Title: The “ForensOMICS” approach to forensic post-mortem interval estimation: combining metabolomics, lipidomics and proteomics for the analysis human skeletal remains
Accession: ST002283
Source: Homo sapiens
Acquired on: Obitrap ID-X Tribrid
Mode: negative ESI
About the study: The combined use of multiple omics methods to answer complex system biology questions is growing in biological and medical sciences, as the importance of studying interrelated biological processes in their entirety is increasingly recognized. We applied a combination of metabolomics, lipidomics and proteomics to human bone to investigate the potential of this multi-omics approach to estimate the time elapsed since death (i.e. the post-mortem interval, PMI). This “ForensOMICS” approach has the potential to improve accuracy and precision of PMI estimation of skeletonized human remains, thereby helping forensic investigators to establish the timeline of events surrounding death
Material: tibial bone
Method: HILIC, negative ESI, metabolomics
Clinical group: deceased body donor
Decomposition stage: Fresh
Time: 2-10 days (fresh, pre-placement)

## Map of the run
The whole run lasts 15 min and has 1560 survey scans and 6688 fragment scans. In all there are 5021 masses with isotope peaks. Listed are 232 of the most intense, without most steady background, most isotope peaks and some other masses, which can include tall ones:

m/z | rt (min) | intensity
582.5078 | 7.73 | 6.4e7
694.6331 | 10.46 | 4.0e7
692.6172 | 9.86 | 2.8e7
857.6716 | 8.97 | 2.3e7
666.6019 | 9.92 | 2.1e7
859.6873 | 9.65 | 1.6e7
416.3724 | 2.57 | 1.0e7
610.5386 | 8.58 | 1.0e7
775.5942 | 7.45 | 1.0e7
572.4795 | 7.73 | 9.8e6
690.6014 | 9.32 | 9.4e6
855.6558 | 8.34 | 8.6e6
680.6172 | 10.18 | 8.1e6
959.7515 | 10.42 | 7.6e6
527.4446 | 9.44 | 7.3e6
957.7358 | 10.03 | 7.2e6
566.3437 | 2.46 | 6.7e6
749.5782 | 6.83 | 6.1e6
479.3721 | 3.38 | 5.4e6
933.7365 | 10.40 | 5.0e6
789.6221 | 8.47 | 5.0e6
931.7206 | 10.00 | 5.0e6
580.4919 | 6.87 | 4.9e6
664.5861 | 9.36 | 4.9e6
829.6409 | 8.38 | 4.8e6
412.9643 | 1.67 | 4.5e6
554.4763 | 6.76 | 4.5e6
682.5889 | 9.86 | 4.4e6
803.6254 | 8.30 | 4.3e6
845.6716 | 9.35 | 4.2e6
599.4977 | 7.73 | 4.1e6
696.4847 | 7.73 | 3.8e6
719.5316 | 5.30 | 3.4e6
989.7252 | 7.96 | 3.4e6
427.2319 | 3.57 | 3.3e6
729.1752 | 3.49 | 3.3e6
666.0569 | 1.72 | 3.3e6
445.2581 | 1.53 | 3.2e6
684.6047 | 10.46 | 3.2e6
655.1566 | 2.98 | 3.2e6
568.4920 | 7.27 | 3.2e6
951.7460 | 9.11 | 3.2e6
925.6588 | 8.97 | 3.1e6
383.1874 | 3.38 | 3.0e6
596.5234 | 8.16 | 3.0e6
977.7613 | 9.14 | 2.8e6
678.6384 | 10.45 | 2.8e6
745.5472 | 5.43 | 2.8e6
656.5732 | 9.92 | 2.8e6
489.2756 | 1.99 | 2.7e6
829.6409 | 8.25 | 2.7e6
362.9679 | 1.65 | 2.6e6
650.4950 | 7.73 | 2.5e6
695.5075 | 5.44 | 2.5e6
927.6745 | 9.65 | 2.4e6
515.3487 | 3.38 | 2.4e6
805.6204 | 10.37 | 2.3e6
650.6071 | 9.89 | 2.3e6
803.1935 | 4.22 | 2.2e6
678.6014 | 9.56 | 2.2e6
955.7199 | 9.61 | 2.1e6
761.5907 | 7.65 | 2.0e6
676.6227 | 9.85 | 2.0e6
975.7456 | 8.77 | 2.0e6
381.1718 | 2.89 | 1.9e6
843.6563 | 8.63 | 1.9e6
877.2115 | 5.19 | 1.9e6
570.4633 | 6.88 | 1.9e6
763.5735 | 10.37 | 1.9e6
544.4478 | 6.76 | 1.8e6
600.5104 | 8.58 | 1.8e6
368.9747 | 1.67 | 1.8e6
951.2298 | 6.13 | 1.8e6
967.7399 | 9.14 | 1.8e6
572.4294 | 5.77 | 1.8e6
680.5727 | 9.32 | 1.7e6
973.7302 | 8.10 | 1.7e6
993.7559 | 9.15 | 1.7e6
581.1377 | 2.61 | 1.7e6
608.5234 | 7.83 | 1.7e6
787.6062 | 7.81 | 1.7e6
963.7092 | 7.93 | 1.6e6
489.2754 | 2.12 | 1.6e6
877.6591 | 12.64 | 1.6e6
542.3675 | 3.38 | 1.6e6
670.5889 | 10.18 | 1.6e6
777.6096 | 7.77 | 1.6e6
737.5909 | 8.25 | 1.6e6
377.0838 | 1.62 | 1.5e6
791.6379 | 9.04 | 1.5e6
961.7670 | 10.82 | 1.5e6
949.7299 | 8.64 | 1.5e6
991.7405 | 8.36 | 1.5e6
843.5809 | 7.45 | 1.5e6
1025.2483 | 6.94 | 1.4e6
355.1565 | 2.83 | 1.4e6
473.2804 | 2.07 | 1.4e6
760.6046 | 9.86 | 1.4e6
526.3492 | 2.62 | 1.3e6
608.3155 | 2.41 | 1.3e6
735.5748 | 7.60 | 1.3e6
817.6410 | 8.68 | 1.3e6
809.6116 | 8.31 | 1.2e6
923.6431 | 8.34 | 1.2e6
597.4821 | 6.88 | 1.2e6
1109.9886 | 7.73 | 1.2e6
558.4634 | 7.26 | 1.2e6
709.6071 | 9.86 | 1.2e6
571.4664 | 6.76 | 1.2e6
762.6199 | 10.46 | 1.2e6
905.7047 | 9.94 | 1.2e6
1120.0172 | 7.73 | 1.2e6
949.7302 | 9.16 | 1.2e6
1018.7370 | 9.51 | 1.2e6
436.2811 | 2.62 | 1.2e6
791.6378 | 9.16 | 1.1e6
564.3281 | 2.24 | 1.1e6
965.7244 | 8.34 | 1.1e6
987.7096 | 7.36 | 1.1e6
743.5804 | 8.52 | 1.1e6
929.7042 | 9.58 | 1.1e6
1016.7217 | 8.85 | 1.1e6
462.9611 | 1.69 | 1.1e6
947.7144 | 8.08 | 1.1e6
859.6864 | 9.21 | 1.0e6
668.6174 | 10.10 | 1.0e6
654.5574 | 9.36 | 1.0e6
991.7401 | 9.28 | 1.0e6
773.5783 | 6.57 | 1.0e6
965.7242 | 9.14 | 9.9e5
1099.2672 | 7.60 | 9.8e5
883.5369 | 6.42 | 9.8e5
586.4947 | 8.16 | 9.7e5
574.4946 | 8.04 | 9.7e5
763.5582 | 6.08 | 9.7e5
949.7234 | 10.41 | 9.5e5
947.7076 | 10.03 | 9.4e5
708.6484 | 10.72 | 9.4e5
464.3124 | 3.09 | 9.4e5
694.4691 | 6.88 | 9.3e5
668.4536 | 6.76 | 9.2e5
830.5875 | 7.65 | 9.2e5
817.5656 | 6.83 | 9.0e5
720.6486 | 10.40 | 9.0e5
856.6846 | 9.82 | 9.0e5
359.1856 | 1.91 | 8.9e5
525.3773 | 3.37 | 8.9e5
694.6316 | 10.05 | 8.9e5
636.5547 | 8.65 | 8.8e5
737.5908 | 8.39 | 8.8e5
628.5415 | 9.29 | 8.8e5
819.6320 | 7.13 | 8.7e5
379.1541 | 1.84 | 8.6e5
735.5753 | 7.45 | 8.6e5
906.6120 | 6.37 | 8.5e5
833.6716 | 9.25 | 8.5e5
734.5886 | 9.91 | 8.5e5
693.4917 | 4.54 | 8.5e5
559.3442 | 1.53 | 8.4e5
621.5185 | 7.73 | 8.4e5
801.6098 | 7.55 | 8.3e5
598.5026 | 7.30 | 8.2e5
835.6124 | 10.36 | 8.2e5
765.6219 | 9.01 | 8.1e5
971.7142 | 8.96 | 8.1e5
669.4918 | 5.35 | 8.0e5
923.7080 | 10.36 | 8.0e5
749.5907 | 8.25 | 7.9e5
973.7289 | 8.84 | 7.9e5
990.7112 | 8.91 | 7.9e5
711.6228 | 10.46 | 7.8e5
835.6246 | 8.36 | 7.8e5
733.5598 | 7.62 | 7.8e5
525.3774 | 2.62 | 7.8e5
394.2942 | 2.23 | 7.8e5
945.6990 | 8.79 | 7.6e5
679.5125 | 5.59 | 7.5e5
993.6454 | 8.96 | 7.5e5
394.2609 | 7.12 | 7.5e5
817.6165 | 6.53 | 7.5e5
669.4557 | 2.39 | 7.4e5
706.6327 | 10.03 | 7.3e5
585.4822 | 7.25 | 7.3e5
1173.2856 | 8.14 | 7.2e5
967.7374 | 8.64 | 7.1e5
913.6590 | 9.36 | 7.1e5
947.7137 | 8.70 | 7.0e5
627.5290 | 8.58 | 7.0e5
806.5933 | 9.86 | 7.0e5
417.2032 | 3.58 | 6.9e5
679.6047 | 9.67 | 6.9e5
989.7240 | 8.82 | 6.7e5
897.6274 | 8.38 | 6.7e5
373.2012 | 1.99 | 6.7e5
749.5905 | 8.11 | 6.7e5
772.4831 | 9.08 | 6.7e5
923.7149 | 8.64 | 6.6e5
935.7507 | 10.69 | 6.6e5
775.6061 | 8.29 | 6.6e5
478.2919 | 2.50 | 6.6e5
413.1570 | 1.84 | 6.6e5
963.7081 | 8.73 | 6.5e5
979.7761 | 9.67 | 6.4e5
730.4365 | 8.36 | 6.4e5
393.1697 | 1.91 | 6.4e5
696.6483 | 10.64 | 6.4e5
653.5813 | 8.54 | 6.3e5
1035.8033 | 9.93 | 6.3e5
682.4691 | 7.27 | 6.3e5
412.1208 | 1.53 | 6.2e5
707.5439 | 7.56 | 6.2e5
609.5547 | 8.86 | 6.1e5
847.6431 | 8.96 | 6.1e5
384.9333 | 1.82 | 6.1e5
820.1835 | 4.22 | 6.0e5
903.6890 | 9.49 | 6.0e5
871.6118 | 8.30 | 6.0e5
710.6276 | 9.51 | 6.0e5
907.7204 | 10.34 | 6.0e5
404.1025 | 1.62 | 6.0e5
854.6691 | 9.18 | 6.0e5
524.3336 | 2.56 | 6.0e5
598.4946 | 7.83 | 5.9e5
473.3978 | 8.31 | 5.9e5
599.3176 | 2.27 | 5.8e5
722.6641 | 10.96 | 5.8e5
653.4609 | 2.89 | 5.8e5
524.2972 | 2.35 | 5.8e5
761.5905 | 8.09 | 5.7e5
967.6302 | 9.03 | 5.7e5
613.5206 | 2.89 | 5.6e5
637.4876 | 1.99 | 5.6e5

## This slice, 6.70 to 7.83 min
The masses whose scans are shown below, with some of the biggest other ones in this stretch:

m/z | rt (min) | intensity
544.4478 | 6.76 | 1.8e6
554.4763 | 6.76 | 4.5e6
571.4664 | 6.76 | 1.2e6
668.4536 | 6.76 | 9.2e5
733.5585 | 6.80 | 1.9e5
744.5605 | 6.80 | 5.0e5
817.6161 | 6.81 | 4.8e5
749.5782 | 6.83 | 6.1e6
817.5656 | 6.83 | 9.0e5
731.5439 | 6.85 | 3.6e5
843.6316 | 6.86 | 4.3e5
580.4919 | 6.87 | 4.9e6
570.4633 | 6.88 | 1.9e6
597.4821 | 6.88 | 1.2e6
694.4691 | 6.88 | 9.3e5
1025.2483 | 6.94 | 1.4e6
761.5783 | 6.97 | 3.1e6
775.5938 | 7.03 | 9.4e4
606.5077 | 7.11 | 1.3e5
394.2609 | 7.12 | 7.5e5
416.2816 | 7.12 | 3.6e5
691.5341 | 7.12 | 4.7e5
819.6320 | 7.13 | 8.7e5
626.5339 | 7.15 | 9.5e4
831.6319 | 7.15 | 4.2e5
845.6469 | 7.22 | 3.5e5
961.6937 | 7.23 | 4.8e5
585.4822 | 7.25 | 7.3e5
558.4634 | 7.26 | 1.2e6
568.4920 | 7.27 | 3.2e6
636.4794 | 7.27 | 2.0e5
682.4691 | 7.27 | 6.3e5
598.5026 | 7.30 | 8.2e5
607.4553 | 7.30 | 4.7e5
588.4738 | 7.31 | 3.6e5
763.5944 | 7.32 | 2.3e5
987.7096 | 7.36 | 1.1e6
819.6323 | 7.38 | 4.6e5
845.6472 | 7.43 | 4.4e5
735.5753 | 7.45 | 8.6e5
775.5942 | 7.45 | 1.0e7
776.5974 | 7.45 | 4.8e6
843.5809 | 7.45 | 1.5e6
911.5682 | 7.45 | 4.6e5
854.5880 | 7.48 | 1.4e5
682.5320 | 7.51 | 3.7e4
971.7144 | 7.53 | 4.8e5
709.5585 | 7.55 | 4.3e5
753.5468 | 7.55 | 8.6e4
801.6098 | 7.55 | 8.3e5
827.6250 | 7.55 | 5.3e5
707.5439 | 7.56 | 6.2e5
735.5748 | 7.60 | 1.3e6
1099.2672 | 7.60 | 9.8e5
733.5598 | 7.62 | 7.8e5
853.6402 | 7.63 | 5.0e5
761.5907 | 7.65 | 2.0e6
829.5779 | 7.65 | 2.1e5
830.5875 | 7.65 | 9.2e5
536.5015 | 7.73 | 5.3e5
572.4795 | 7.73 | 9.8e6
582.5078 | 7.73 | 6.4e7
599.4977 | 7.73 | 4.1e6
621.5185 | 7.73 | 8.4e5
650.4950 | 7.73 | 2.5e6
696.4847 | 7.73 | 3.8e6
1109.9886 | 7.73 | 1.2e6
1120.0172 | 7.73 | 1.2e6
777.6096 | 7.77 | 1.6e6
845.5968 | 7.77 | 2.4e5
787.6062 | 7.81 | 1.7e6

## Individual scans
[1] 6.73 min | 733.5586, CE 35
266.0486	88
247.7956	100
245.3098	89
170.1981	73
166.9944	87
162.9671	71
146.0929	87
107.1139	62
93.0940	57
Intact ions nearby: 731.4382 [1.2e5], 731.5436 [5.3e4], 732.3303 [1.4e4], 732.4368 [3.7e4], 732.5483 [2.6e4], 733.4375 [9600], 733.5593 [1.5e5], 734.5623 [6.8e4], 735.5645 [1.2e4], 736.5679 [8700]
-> Ion formula probably C44H77O8-. A better scan would help confirm this. Some main peaks are unassigned, so the spectrum may be mixed.

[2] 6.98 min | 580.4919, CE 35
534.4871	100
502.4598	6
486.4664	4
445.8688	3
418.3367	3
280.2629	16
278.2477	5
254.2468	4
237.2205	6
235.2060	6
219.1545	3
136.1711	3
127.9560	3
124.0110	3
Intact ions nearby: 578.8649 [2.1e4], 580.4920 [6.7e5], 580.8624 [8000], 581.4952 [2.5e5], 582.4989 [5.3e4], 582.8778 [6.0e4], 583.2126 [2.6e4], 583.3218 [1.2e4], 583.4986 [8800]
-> Composition C35H66NO5-; not identified further. Estimated probability 1.00.
Annotated peaks:
- 235.2060: C16H27O-
- 237.2205: C16H29O-
- 278.2477: C18H32NO-
- 280.2629: C18H34NO-
- 486.4664: C33H60NO-
- 502.4598: C33H60NO2-
- 534.4871: C34H64NO3-

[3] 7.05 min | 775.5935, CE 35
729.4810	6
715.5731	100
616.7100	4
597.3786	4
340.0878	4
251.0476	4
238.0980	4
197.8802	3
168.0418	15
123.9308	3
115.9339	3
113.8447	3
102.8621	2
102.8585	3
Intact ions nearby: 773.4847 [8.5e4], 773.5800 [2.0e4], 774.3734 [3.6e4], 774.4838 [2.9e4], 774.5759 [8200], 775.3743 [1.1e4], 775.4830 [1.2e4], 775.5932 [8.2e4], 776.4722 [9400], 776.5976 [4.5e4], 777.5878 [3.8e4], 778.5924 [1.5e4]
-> Lipid: SM 36:1;O2 (C41H83N2O6P, [M+HCOO]-).
Annotated peaks:
- 168.0418: C4H11NO4P-
- 715.5731: C40H80N2O6P-

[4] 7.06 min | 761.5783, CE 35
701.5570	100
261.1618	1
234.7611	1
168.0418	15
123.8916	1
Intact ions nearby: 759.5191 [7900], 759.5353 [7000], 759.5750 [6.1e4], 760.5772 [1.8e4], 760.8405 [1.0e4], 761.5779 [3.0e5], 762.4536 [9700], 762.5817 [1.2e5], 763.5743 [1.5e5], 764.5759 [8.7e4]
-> [M+HCOO]- of SM 35:1;O2, C40H81N2O6P (rule-based lipid annotation).
Annotated peaks:
- 168.0418: C4H11NO4P-
- 701.5570: C39H78N2O6P-

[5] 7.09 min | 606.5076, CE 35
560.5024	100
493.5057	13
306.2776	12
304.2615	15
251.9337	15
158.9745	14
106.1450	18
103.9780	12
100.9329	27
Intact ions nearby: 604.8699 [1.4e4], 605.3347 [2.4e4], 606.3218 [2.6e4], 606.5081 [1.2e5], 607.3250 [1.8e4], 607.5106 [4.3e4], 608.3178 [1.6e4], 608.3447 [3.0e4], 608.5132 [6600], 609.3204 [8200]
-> Composition C37H68NO5-; not identified further. Estimated probability 0.99.
Annotated peaks:
- 304.2615: C20H34NO-
- 306.2776: C20H36NO-
- 560.5024: C36H66NO3-

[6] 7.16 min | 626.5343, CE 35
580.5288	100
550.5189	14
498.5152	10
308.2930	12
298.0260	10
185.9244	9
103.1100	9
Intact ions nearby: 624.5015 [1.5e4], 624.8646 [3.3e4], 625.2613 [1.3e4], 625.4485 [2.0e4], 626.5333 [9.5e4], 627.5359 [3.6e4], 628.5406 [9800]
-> Composition C37H72NO6-; not identified further. Estimated probability 0.95.
Annotated peaks:
- 308.2930: C20H38NO-
- 550.5189: C35H68NO3-
- 580.5288: C36H70NO4-

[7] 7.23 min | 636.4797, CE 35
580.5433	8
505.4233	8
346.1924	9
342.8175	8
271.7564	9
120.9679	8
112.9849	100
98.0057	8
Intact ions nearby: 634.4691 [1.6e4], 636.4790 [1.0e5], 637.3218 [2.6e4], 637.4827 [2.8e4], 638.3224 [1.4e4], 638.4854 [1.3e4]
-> Composition C35H67NNaO7-; not identified further. This ion alone may not settle the call. Estimated probability 0.98.
Annotated peaks:
- 112.9849: C2H2NaO4-

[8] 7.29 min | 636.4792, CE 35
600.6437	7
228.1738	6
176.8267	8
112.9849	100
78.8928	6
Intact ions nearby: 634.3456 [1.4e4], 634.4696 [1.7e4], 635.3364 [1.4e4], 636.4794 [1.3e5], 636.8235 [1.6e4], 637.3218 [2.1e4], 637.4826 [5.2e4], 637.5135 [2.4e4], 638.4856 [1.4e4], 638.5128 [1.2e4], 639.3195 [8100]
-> Composition C35H67NNaO7-; not identified further. This ion alone may not settle the call. Estimated probability 0.98.
Annotated peaks:
- 112.9849: C2H2NaO4-

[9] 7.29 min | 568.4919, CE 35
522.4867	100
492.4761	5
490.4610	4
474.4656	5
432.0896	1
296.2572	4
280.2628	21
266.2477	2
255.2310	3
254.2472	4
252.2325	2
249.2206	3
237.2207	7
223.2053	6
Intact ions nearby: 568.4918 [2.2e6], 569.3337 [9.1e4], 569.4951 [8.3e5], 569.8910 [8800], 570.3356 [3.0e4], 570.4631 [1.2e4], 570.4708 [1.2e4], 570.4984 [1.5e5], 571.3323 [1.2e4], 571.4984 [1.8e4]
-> Composition C34H66NO5-; not identified further. Estimated probability 1.00. Likely class: Sphingolipids.
Annotated peaks:
- 223.2053: C15H27O-
- 237.2207: C16H29O-
- 280.2628: C18H34NO-
- 296.2572: C18H34NO2-
- 474.4656: C32H60NO-
- 492.4761: C32H62NO2-
- 522.4867: C33H64NO3-

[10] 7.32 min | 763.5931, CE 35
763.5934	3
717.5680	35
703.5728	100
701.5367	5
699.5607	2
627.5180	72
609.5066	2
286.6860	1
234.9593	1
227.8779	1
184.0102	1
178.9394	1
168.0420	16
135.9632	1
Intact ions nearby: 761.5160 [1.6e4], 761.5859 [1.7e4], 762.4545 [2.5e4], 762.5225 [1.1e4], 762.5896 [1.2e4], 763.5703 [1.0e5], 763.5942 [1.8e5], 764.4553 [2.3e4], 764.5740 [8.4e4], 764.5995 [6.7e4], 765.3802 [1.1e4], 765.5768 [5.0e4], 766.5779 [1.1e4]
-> SM 35:0;O2, C40H83N2O6P, [M+HCOO]-; sphingomyelin by its class-specific fragments.
Annotated peaks:
- 168.0420: C4H11NO4P-
- 703.5728: C39H80N2O6P-
- 763.5934: C41H84N2O8P- (precursor)

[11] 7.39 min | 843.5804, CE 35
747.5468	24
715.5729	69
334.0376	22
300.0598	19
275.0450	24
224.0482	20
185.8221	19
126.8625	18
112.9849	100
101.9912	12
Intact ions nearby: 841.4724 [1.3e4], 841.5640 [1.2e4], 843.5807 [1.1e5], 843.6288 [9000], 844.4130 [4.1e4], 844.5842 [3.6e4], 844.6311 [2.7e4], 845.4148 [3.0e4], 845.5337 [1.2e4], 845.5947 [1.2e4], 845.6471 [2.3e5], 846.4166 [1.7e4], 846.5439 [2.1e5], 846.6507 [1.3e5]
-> Composition C43H85N2NaO10P-; not identified further. This ion alone may not settle the call. Estimated probability 0.91.
Annotated peaks:
- 112.9849: C2H2NaO4-

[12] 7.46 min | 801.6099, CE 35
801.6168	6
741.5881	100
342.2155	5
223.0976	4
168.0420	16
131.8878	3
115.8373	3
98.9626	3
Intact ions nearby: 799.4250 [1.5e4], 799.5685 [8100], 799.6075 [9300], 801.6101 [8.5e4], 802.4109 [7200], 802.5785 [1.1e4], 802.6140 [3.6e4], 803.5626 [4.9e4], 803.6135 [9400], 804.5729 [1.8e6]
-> Fragments are those of a sphingomyelin. Mass fits SM 38:2;O2, C43H85N2O6P, as [M+HCOO]-.
Annotated peaks:
- 168.0420: C4H11NO4P-
- 741.5881: C42H82N2O6P-
- 801.6168: C44H86N2O8P- (precursor)

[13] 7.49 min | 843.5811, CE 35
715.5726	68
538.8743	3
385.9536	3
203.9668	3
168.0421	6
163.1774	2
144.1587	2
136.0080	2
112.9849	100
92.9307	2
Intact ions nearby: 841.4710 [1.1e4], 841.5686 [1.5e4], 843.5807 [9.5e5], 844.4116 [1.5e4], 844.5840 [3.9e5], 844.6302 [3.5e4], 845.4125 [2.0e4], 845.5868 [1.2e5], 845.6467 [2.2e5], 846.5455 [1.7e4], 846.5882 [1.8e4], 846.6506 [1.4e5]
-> Composition C43H85N2NaO10P-; not identified further. This ion alone may not settle the call. Estimated probability 0.93.
Annotated peaks:
- 112.9849: C2H2NaO4-

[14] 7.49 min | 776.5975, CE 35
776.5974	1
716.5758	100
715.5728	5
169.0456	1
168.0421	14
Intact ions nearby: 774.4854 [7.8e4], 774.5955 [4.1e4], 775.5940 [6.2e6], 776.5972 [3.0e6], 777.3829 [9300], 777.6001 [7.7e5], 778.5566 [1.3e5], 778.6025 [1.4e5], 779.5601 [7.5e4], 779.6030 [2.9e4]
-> Probably SM 36:1;O2, C41H83N2O6P, as [M+HCOO]-. What was isolated is the M+1 isotope of that ion. Estimated probability 0.88.

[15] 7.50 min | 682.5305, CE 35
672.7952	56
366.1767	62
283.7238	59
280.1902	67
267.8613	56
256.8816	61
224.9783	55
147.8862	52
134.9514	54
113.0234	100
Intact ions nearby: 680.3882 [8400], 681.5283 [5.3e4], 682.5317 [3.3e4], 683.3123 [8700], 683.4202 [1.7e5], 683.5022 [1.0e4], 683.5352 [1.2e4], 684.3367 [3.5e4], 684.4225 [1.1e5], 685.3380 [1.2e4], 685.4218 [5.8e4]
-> Reads as inorganic or metal-containing ion. Estimated probability 0.65.

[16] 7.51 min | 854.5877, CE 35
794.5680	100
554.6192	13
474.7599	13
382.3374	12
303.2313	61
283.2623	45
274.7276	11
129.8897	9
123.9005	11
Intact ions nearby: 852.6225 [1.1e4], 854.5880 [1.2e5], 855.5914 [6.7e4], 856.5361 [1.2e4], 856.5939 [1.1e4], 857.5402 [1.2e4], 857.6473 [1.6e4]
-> PC 18:0_20:4, C46H84NO8P, [M+HCOO]-; phosphatidylcholine by its class-specific fragments. Chain lengths come from the fragments; sn-positions and double-bond positions are open.
Annotated peaks:
- 283.2623: C18H35O2-
- 303.2313: C20H31O2-
- 794.5680: C45H81NO8P-

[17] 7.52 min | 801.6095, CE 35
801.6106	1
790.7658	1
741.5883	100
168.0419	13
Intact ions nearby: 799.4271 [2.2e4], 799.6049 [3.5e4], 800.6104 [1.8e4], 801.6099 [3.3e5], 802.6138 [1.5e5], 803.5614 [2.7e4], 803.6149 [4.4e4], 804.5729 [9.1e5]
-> Likely formula C43H85N2O6P ([M+HCOO]-, ion C44H86N2O8P-). Estimated probability 0.99. Likely class: Sphingolipids.
Annotated peaks:
- 168.0419: C4H11NO4P-
- 741.5883: C42H82N2O6P-
- 801.6106: C44H86N2O8P- (precursor)

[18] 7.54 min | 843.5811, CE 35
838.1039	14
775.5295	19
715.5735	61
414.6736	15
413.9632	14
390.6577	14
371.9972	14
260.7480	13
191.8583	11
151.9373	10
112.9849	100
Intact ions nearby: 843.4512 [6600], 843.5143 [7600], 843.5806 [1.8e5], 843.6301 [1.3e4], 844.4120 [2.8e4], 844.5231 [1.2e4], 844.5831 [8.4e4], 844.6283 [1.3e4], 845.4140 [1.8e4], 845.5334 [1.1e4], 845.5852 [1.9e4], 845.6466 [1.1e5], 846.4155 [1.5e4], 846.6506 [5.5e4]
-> Composition C43H85N2NaO10P-; not identified further. This ion alone may not settle the call. Estimated probability 0.92.
Annotated peaks:
- 112.9849: C2H2NaO4-

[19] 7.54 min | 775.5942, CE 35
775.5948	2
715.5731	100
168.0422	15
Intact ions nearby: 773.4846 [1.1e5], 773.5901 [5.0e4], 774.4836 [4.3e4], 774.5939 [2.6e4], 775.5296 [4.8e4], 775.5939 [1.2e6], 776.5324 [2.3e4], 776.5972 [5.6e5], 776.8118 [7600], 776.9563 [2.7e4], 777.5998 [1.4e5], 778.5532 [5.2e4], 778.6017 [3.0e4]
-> Lipid SM 36:1;O2 (C41H83N2O6P, [M+HCOO]-); chains and positions are not fixed. Estimated probability 0.96.
Annotated peaks:
- 168.0422: C4H11NO4P-
- 715.5731: C40H80N2O6P-
- 775.5948: C42H84N2O8P- (precursor)

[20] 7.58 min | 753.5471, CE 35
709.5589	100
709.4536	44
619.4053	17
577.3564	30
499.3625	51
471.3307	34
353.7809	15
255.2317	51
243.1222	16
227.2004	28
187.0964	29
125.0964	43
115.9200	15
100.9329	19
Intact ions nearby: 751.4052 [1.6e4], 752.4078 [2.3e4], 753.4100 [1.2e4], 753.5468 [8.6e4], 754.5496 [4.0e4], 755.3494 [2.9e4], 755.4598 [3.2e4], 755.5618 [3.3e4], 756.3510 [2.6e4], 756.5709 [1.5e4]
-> Composition C43H77O10-; not identified further. Estimated probability 0.95. Likely class: Glycerolipids.
Annotated peaks:
- 125.0964: C8H13O-
- 187.0964: C9H15O4-
- 227.2004: C14H27O2-
- 243.1222: C12H19O5-
- 255.2317: C16H31O2-
- 471.3307: C26H47O7-
- 499.3625: C28H51O7-
- 709.5589: C42H77O8-

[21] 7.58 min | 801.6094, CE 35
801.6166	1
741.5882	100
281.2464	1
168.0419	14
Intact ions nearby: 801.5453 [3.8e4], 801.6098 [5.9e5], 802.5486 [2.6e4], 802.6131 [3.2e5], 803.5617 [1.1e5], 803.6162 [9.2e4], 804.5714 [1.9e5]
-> Probably SM 38:2;O2, C43H85N2O6P, as [M+HCOO]-. Estimated probability 0.79.
Annotated peaks:
- 168.0419: C4H11NO4P-
- 741.5882: C42H82N2O6P-
- 801.6166: C44H86N2O8P- (precursor)

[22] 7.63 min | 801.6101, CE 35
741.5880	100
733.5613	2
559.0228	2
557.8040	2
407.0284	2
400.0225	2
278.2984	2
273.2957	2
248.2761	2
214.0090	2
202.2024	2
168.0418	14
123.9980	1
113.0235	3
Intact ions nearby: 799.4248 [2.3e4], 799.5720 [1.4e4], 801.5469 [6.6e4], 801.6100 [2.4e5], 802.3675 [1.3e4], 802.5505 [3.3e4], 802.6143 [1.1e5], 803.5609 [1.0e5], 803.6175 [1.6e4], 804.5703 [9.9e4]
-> sphingomyelin; SM 38:2;O2; C43H85N2O6P; [M+HCOO]-.
Annotated peaks:
- 168.0418: C4H11NO4P-
- 741.5880: C42H82N2O6P-

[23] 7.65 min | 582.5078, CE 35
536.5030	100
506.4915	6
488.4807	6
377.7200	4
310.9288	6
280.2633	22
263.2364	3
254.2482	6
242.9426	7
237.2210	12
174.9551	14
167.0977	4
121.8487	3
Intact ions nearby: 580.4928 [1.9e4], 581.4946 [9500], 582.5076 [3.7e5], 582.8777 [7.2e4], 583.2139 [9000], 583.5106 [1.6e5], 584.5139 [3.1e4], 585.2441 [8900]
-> Composition C35H68NO5-; not identified further. Estimated probability 1.00. Likely class: Sphingolipids.
Annotated peaks:
- 237.2210: C16H29O-
- 254.2482: C16H32NO-
- 280.2633: C18H34NO-
- 488.4807: C33H62NO-
- 506.4915: C33H64NO2-
- 536.5030: C34H66NO3-

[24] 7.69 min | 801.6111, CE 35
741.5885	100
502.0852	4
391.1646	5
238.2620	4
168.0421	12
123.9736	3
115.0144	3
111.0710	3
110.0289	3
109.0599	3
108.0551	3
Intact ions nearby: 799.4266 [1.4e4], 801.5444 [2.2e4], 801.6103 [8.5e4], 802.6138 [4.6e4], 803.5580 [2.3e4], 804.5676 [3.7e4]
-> [M+HCOO]- of SM 38:2;O2, C43H85N2O6P (rule-based lipid annotation). Only the total of carbons and double bonds is known.
Annotated peaks:
- 168.0421: C4H11NO4P-
- 741.5885: C42H82N2O6P-

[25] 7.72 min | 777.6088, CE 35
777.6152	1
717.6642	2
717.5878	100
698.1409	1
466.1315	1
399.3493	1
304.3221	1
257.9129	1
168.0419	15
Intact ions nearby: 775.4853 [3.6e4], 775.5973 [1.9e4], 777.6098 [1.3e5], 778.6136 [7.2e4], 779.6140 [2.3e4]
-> Fragments are those of a sphingomyelin. Mass fits SM 36:0;O2, C41H85N2O6P, as [M+HCOO]-.
Annotated peaks:
- 168.0419: C4H11NO4P-
- 717.5878: C40H82N2O6P-
- 777.6152: C42H86N2O8P- (precursor)

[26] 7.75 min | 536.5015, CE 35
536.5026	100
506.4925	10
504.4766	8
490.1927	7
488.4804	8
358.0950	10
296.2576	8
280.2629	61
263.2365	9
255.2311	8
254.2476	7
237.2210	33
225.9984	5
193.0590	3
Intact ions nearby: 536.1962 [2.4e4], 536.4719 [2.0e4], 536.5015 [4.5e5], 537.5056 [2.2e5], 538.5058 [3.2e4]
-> Elutes with scan 23, and together they fit one molecule, C34H67NO3, as [M+HCOO]- there and [M-H]- here. Cer 34:1;O2, C34H67NO3, [M-H]- (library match). Class: ceramide.
Annotated peaks:
- 237.2210: C16H29O-
- 254.2476: C16H32NO-
- 255.2311: C16H31O2-
- 263.2365: C18H31O-
- 280.2629: C18H34NO-
- 296.2576: C18H34NO2-
- 488.4804: C33H62NO-
- 504.4766: C33H62NO2-
- 506.4925: C33H64NO2-
- 536.5026: C34H66NO3- (precursor)

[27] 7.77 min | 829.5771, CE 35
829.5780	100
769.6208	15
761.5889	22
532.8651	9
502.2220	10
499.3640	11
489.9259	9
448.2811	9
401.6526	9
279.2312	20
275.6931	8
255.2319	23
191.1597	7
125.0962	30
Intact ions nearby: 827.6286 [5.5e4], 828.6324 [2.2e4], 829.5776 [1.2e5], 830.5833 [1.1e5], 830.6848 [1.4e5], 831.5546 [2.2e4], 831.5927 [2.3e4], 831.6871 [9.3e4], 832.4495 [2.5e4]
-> Composition C47H82NaO10-; not identified further. This ion alone may not settle the call. Estimated probability 0.92.
Annotated peaks:
- 125.0962: C8H13O-
- 255.2319: C16H31O2-
- 829.5780: C47H82NaO10- (precursor)

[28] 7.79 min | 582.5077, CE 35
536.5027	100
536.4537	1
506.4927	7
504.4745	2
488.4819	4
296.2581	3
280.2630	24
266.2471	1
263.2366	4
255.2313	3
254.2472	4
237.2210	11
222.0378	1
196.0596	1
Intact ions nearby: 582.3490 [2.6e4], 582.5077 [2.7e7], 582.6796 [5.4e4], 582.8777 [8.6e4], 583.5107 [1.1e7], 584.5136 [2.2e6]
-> Comes out with scan 26, and together they fit one molecule, C34H67NO3, as [M-H]- there and [M+HCOO]- here. The ion is then C35H68NO5-.
Annotated peaks:
- 237.2210: C16H29O-
- 254.2472: C16H32NO-
- 263.2366: C18H31O-
- 280.2630: C18H34NO-
- 488.4819: C33H62NO-
- 506.4927: C33H64NO2-
- 536.5027: C34H66NO3-

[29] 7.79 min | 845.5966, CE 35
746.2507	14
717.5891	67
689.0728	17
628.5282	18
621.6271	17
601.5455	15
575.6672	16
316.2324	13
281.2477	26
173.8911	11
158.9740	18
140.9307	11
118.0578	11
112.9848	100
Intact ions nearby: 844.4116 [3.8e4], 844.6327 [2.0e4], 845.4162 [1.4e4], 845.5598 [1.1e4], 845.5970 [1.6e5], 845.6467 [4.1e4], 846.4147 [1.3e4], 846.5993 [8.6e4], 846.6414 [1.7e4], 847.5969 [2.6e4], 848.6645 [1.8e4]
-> Comes out with scan 25, and together they fit one molecule, C41H85N2O6P, as [M+HCOO]- there and [M+HCOO+HCOONa]- here. The ion is then C43H87N2NaO10P-.
Annotated peaks:
- 112.9848: C2H2NaO4-
- 621.6271: C40H81N2O2-

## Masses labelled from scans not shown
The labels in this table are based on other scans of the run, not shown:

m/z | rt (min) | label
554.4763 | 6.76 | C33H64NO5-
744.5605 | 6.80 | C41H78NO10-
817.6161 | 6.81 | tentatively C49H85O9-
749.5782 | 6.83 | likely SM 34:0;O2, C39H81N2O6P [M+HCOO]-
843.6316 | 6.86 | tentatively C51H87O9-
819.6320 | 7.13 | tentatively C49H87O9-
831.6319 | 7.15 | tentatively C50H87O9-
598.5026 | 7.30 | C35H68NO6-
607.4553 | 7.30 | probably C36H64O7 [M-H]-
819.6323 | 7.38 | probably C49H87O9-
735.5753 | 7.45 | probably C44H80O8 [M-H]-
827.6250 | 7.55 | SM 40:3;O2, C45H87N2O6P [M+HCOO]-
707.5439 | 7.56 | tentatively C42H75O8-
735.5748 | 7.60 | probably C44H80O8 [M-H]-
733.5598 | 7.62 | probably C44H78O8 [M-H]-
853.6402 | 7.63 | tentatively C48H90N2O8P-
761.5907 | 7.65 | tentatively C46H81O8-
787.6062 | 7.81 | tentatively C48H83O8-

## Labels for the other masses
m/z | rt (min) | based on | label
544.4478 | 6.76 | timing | probably [M+Cl]- of the molecule that gives 554.4763 (C32H63NO3)
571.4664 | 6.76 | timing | probably [M+NO3]- of the molecule that gives 554.4763 (C32H63NO3)
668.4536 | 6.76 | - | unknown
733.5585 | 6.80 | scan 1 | tentatively C44H77O8- (the spectrum may be mixed)
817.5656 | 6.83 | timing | probably [M+HCOO+HCOONa]- of the molecule that gives 749.5782 (likely SM 34:0;O2)
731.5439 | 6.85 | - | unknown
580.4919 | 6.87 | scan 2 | C35H66NO5-, which with 570.4633 and 597.4821 fits [M+HCOO]- of C34H65NO3
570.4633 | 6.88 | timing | probably [M+Cl]- of the molecule that gives 580.4919 (C34H65NO3)
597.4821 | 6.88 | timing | probably [M+NO3]- of the molecule that gives 580.4919 (C34H65NO3)
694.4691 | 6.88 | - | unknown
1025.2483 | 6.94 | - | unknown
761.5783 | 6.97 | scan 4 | SM 35:1;O2, C40H81N2O6P [M+HCOO]-
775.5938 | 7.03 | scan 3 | SM 36:1;O2, C41H83N2O6P [M+HCOO]-
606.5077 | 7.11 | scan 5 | C37H68NO5-
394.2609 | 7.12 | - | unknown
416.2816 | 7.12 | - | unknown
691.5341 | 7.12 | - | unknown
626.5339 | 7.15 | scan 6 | C37H72NO6-
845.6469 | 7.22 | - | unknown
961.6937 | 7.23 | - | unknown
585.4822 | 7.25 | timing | probably [M+NO3]- of the molecule that gives 568.4920 (C33H65NO3)
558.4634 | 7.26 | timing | probably [M+Cl]- of the molecule that gives 568.4920 (C33H65NO3)
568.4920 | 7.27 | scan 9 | C34H66NO5-, which with 558.4634, 585.4822 and 636.4794 fits [M+HCOO]- of C33H65NO3
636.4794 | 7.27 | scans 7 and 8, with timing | probably [M+HCOO+HCOONa]- of the molecule that gives 568.4920 (C33H65NO3)
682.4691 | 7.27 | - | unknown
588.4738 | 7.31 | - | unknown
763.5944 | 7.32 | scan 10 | SM 35:0;O2, C40H83N2O6P [M+HCOO]-
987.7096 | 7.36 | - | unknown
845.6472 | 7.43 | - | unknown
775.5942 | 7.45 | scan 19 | SM 36:1;O2, C41H83N2O6P [M+HCOO]-
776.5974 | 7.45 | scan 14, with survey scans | probably an isotope peak of 775.5942
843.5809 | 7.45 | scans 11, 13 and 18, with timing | probably [M+HCOO+HCOONa]- of the molecule that gives 775.5942 (SM 36:1;O2)
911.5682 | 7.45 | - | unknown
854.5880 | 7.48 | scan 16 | PC 18:0_20:4, C46H84NO8P [M+HCOO]-
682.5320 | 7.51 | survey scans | probably an isotope peak of 681.5285
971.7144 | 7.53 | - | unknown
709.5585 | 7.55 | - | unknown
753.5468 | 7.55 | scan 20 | C43H77O10-
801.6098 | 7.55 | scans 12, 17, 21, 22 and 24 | SM 38:2;O2, C43H85N2O6P [M+HCOO]-
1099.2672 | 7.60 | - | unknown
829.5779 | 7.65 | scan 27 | probably C47H82NaO10-
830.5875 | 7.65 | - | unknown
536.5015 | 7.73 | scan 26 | putatively Cer 34:1;O2, C34H67NO3 [M-H]-
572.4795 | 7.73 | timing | probably [M+Cl]- of the molecule that gives 536.5015 (putatively Cer 34:1;O2)
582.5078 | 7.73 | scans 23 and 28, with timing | probably [M+HCOO]- of the molecule that gives 536.5015 (putatively Cer 34:1;O2)
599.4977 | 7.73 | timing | probably [M+NO3]- of the molecule that gives 536.5015 (putatively Cer 34:1;O2)
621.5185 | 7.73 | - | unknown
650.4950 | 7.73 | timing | probably [M+CF3COO]- of the molecule that gives 536.5015 (putatively Cer 34:1;O2)
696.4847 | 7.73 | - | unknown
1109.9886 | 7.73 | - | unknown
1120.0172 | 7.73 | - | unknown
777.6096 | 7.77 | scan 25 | SM 36:0;O2, C41H85N2O6P [M+HCOO]-
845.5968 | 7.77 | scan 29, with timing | probably [M+HCOO+HCOONa]- of the molecule that gives 777.6096 (SM 36:0;O2)

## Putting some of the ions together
- At 6.76 min, 3 masses probably come from one molecule, C32H63NO3: 554.4763 [M+HCOO]-, 544.4478 [M+Cl]- and 571.4664 [M+NO3]-.
- At 6.83 min, 2 masses probably come from one molecule, likely SM 34:0;O2 (C39H81N2O6P): 749.5782 [M+HCOO]- and 817.5656 [M+HCOO+HCOONa]-.
- At 6.87 min, 3 masses probably come from one molecule, C34H65NO3: 580.4919 [M+HCOO]-, 570.4633 [M+Cl]- and 597.4821 [M+NO3]-.
- At 7.27 min, 4 masses probably come from one molecule, C33H65NO3: 568.4920 [M+HCOO]-, 558.4634 [M+Cl]-, 585.4822 [M+NO3]- and 636.4794 [M+HCOO+HCOONa]-.
- At 7.45 min, 2 masses probably come from one molecule, SM 36:1;O2 (C41H83N2O6P): 775.5942 [M+HCOO]- and 843.5809 [M+HCOO+HCOONa]-.
- At 7.73 min, 5 masses probably come from one molecule, putatively Cer 34:1;O2 (C34H67NO3): 536.5015 [M-H]-, 582.5078 [M+HCOO]-, 572.4795 [M+Cl]-, 599.4977 [M+NO3]- and 650.4950 [M+CF3COO]-.
- At 7.77 min, 2 masses probably come from one molecule, SM 36:0;O2 (C41H85N2O6P): 777.6096 [M+HCOO]- and 845.5968 [M+HCOO+HCOONa]-.